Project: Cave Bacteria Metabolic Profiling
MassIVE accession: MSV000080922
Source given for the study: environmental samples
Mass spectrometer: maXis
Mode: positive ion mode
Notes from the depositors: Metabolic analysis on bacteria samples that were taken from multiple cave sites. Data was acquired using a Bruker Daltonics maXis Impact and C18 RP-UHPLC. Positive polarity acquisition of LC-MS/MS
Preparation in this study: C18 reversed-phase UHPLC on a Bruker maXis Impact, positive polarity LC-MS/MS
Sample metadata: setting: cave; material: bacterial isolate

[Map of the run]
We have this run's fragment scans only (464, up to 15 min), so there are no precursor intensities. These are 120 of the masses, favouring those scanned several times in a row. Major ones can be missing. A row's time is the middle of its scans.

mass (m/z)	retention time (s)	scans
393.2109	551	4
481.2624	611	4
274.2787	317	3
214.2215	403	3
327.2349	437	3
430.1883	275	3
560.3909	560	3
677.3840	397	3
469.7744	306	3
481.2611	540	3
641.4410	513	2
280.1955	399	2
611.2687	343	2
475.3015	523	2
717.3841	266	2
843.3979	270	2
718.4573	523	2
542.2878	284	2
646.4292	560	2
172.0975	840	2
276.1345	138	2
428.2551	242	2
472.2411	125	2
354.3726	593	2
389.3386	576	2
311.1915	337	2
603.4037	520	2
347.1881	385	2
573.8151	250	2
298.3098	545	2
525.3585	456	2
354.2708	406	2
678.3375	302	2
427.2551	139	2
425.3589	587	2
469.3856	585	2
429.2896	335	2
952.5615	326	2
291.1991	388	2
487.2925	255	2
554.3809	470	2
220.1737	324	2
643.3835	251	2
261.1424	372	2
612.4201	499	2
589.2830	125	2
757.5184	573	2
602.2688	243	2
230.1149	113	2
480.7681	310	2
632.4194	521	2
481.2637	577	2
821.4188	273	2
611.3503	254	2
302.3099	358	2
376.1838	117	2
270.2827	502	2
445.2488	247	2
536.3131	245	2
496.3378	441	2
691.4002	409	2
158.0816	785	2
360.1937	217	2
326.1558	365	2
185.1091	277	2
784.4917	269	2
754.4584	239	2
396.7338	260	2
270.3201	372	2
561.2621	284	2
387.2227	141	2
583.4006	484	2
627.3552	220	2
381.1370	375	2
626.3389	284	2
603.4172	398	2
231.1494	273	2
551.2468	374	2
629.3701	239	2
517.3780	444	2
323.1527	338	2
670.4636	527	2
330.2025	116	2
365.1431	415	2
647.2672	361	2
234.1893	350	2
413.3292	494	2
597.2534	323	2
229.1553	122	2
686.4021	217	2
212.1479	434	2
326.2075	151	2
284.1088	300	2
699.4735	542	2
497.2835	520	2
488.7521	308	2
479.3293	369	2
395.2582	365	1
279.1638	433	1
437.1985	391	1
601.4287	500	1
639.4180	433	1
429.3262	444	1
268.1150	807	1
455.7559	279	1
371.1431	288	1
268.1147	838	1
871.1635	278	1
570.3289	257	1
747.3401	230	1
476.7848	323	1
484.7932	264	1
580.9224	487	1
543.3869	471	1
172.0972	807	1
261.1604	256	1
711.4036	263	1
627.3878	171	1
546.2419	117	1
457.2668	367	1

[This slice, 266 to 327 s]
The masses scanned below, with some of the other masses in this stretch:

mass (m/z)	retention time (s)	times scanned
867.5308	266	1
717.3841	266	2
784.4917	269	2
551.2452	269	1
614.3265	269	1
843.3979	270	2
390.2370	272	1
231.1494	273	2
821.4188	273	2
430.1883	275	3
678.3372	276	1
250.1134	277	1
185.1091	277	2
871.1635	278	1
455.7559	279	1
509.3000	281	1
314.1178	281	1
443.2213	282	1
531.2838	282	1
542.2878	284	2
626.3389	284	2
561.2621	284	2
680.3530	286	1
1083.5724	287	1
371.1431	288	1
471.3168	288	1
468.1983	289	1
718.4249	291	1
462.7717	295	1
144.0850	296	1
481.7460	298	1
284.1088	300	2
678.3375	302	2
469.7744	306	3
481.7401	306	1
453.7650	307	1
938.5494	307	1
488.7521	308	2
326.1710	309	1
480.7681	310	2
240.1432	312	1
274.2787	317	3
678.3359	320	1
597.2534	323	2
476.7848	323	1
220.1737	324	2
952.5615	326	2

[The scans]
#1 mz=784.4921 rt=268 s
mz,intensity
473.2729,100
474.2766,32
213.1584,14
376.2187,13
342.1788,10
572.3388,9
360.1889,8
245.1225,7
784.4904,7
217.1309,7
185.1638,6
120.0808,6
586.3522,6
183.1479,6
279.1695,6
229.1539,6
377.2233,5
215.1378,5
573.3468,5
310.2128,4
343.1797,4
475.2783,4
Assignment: C41H66N7O8+; most likely C41H65N7O8 as [M+H]+. No structure assigned. Confidence 0.70.
Peaks: 784.4904: precursor | 310.2128: C16H28N3O3+ | 229.1539: C11H21N2O3+ | 217.1309: C8H17N4O3+ | 185.1638: C10H21N2O+ | 120.0808: C8H10N+

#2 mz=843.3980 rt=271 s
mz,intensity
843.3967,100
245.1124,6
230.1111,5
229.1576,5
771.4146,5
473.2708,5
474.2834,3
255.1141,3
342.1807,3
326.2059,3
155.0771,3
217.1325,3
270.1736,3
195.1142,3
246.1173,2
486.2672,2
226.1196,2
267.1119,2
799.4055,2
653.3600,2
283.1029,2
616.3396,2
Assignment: C41H56N8NaO10+; most likely C41H56N8O10 as [M+Na]+. No structure assigned. Another ion of the same compound would help confirm this. Confidence 0.73.
Peaks: 843.3967: precursor | 270.1736: C15H20N5+

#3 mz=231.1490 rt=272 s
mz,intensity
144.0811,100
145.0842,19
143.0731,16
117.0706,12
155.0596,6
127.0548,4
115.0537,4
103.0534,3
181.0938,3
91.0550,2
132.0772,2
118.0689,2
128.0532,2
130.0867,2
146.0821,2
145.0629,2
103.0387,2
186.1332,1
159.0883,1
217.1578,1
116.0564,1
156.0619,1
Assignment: Ion formula C14H19N2O+; adduct and structure open. Confidence 1.00. Class: Indoles and derivatives.
Peaks: 144.0811: C10H10N+ | 127.0548: C10H7+ | 117.0706: C9H9+

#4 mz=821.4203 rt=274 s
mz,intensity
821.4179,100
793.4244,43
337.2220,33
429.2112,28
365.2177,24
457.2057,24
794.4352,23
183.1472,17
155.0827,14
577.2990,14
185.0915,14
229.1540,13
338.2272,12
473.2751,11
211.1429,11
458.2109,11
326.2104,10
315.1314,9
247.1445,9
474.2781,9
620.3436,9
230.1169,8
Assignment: Appears at about the same time as scan 2, and together they fit one molecule, C41H56N8O10, as [M+Na]+ there and [M+H]+ here. That would make the ion C41H57N8O10+.
Peaks: 821.4179: precursor | 793.4244: C40H57N8O9+ | 155.0827: C7H11N2O2+

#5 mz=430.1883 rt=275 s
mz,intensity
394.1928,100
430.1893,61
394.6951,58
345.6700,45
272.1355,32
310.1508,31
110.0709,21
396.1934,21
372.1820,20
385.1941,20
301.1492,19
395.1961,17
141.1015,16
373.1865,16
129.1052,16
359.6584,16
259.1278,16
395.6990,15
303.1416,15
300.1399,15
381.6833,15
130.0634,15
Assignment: Mass differences fit C5H7NO3 to 301.1492. No confident formula. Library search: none.

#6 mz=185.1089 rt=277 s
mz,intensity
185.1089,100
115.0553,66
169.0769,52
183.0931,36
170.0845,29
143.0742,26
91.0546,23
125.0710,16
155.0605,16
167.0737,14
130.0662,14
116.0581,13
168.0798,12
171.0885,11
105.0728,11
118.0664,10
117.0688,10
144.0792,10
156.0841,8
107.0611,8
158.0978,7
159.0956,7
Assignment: C12H13N2+; most likely C12H12N2 as [M+H]+. No structure assigned. Confidence 0.93.
Possible structures for C12H12N2 [M+H]+ (probability): 2-benzyl-5-methylpyrazine, Cc1cnc(Cc2ccccc2)cn1 0.20 | 2-benzyl-3-methylpyrazine, Cc1nccnc1Cc1ccccc1 0.16 | 2-benzyl-6-methylpyrazine, Cc1cncc(Cc2ccccc2)n1 0.03 | something else 0.61
Peaks: 185.1089: precursor | 169.0769: C11H9N2+ | 168.0798: C12H10N+ | 158.0978: C11H12N+ | 155.0605: C10H7N2+ | 130.0662: C9H8N+ | 118.0664: C8H8N+ | 117.0688: C9H9+ | 115.0553: C9H7+ | 107.0611: C6H7N2+ | 91.0546: C7H7+

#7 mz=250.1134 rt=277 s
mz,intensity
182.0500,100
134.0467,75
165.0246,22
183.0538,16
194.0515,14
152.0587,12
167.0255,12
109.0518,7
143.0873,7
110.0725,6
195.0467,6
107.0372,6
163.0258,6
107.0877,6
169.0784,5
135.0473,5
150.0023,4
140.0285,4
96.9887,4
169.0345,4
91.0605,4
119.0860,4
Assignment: C11H16N5S+; most likely C11H15N5S as [M+H]+. No structure assigned. Confidence 0.94. Class: Imidazopyrimidines.
Possible structures for C11H15N5S [M+H]+ (probability): N-(3-methylbut-2-enyl)-2-methylsulfanyl-7H-purin-6-amine, CSc1nc(NCC=C(C)C)c2[nH]cnc2n1 0.34 | something else 0.66
Peaks: 194.0515: C7H8N5S+ | 182.0500: C6H8N5S+ | 169.0784: C8H13N2S+ | 165.0246: C6H5N4S+ | 140.0285: C5H6N3S+ | 134.0467: C5H4N5+ | 110.0725: C5H8N3+ | 109.0518: C4H5N4+

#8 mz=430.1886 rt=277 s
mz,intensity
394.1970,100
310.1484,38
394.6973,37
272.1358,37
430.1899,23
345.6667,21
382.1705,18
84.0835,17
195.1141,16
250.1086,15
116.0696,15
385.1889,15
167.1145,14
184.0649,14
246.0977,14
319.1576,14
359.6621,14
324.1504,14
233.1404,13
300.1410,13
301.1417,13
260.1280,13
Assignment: Fragments with one fitting formula: 116.0696 C5H10NO2+. No confident formula. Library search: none.

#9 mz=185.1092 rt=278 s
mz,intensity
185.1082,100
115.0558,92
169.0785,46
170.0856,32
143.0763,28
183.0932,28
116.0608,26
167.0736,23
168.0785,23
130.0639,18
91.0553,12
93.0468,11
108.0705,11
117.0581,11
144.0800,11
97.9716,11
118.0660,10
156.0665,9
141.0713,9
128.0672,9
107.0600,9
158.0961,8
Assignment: C12H13N2+; most likely C12H12N2 as [M+H]+. No structure assigned. Confidence 0.87.
Possible structures for C12H12N2 [M+H]+ (probability): Harmalan, CC1=NCCc2c1[nH]c1ccccc21 0.25 | something else 0.75
Peaks: 185.1082: precursor | 158.0961: C11H12N+ | 141.0713: C11H9+ | 130.0639: C9H8N+ | 118.0660: C8H8N+ | 115.0558: C9H7+ | 107.0600: C6H7N2+ | 91.0553: C7H7+

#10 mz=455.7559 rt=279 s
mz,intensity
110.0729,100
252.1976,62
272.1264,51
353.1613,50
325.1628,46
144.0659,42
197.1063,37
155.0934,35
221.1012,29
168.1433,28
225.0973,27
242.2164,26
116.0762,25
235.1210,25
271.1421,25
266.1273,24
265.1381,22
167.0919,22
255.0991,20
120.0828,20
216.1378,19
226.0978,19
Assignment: No confident formula. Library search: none.

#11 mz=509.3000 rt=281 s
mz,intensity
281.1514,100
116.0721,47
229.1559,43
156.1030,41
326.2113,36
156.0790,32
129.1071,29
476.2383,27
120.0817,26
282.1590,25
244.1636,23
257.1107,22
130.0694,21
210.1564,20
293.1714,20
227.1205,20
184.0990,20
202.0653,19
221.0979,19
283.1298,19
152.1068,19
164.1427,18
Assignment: C25H41N4O7+; most likely C25H40N4O7 as [M+H]+. No structure assigned. This scan alone may not settle the call. Confidence 0.71.
Peaks: 283.1298: C13H19N2O5+ | 281.1514: C14H21N2O4+ | 244.1636: C11H22N3O3+ | 229.1559: C11H21N2O3+ | 227.1205: C14H15N2O+ | 221.0979: C16H13O+ | 164.1427: C11H18N+ | 156.1030: C8H14NO2+ | 152.1068: C9H14NO+ | 120.0817: C8H10N+ | 116.0721: C5H10NO2+

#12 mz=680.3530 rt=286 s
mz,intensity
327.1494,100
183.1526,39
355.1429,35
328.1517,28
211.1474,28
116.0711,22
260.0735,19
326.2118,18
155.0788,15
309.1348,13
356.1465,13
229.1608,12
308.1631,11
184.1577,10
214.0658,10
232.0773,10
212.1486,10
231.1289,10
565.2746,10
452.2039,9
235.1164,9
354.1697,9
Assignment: Level 4: C39H43F2N7O2 | [M+H]+.
Peaks: 355.1429: C23H19N2O2+ | 309.1348: C17H17N4O2+ | 183.1526: C12H20F+ | 116.0711: C5H10NO2+

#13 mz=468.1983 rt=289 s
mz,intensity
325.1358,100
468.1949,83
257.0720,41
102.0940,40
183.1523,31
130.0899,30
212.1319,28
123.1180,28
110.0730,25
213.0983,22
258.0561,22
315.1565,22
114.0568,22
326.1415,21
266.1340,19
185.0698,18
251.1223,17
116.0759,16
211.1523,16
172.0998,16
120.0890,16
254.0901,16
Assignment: Fragments with one fitting formula: 123.1180 C9H15+, 114.0568 C5H8NO2+. No confident formula. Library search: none.

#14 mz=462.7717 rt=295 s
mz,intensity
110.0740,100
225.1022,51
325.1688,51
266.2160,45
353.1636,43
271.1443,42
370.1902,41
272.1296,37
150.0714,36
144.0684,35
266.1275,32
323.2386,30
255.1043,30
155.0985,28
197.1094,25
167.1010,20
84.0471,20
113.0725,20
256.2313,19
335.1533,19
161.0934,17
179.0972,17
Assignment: Fragments with one fitting formula: 113.0725 C5H9N2O+. No confident formula. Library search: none.

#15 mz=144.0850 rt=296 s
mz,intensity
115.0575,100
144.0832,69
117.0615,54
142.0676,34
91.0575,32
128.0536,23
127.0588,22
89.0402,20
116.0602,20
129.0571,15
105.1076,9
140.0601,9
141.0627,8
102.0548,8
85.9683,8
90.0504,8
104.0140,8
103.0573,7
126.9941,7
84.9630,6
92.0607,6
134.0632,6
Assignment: Mass differences fit NH3 to 127.0588. Candidate ion formulas, none certain: C7H14NS+, score 0.64. If right, neutral C7H13NS, [M+H]+. Assuming C7H14NS+: fragment formulas: 128.0536 C6H10NS+, 127.0588 C7H11S+, 115.0575 C6H11S+, 103.0573 C5H11S+, 91.0575 C4H11S+, 89.0402 C4H9S+. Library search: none.

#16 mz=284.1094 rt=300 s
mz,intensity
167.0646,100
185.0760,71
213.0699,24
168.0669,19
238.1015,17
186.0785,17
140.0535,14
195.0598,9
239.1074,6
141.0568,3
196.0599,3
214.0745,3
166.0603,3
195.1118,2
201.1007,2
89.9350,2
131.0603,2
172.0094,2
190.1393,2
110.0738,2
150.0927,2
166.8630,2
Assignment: Candidate ion formulas, none certain: C12H18N3O3S+, score 0.14. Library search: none.

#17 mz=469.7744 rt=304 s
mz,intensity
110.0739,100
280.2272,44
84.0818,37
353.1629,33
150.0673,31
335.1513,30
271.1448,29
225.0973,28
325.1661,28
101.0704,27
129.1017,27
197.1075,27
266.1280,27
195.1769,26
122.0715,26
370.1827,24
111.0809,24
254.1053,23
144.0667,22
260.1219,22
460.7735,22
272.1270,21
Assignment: Fragments with one fitting formula: 101.0704 C4H9N2O+, 84.0818 C5H10N+. No confident formula. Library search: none.

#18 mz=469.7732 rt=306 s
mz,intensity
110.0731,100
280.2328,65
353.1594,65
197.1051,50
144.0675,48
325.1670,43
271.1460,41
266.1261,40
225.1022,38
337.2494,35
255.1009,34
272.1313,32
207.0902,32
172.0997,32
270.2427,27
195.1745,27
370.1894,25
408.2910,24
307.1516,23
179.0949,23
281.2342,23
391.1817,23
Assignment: No confident formula. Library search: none.

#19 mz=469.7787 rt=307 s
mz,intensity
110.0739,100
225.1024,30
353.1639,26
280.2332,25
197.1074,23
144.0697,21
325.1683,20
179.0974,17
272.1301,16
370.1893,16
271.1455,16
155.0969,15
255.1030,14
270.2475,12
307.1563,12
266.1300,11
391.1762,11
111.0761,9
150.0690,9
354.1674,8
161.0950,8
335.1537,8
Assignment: No confident formula. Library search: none.

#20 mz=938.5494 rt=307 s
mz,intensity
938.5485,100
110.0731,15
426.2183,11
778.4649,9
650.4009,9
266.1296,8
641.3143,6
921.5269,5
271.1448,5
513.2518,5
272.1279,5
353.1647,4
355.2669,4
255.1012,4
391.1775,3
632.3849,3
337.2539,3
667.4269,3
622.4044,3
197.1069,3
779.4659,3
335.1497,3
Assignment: Mass differences fit NH3 to 921.5269. No confident formula. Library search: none.

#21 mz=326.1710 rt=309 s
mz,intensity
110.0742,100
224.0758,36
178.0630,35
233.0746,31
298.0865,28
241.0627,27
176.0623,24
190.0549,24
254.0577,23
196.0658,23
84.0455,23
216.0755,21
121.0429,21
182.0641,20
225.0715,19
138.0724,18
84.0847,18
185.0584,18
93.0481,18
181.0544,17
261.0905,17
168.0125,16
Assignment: Fragments with one fitting formula: 84.0455 C4H6NO+. No confident formula. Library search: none.

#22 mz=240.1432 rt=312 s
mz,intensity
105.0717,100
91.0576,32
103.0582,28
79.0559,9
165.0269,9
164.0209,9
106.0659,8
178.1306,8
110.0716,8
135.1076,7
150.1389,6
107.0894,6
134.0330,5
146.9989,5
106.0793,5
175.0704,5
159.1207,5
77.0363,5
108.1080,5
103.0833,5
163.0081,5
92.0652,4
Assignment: Fragments with one fitting formula: 79.0559 C6H7+. Candidate ion formulas, none certain: C13H22NOS+, score 0.45. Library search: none.

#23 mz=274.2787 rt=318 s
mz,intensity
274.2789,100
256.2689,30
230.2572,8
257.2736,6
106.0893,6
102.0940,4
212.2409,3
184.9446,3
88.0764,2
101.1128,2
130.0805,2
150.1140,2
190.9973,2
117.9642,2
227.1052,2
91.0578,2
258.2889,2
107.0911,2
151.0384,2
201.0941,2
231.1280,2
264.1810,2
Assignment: Mass differences fit H2O to 256.2689. No confident formula. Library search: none.

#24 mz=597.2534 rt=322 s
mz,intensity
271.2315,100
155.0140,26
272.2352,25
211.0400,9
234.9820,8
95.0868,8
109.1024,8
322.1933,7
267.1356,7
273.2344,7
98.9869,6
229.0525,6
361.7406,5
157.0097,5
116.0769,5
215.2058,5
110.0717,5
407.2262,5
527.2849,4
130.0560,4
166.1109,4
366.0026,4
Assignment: Fragments with one fitting formula: 109.1024 C8H13+, 95.0868 C7H11+. No confident formula. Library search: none.

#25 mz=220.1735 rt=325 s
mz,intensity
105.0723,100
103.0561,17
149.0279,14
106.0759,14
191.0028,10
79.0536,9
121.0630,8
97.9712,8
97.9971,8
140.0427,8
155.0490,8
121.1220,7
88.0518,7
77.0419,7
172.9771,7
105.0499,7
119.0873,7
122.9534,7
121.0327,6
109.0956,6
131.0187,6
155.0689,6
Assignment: Candidate ion formulas, none certain: C11H26NOS+, score 0.24. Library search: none.

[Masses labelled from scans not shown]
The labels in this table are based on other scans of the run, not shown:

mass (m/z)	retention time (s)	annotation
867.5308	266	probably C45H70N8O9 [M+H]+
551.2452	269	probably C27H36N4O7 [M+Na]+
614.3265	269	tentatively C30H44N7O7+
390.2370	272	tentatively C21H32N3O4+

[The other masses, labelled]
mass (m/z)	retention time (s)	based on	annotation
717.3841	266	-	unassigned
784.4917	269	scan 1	probably C41H65N7O8 [M+H]+
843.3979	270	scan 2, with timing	probably [M+Na]+ of the molecule that gives 821.4188 (C41H56N8O10)
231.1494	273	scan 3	C14H19N2O+
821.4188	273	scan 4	probably C41H56N8O10 [M+H]+
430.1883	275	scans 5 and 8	unassigned
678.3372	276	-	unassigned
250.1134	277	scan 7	probably C11H15N5S [M+H]+
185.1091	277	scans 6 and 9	probably C12H12N2 [M+H]+
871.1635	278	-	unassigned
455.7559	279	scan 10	unassigned
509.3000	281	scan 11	probably C25H40N4O7 [M+H]+
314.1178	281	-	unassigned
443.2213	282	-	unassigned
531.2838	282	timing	probably [M+Na]+ of the molecule that gives 509.3000 (C25H40N4O7)
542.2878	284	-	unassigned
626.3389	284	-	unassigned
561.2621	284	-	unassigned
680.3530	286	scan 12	probably C39H43F2N7O2 [M+H]+
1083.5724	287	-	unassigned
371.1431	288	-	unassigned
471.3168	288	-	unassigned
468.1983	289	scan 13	unassigned
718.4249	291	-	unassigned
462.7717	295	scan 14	unassigned
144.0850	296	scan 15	unassigned
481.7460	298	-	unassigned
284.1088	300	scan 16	unassigned
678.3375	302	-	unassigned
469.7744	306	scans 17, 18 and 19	unassigned
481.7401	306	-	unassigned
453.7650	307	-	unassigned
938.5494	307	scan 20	unassigned
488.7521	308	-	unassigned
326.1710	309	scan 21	unassigned
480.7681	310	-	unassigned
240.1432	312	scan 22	unassigned
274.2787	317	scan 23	unassigned
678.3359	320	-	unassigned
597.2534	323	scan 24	unassigned
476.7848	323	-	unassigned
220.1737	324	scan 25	unassigned
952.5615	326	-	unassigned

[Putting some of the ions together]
- At 273 s, 2 masses probably come from one molecule, C41H56N8O10: 821.4188 [M+H]+ and 843.3979 [M+Na]+.
- At 281 s, 2 masses probably come from one molecule, C25H40N4O7: 509.3000 [M+H]+ and 531.2838 [M+Na]+.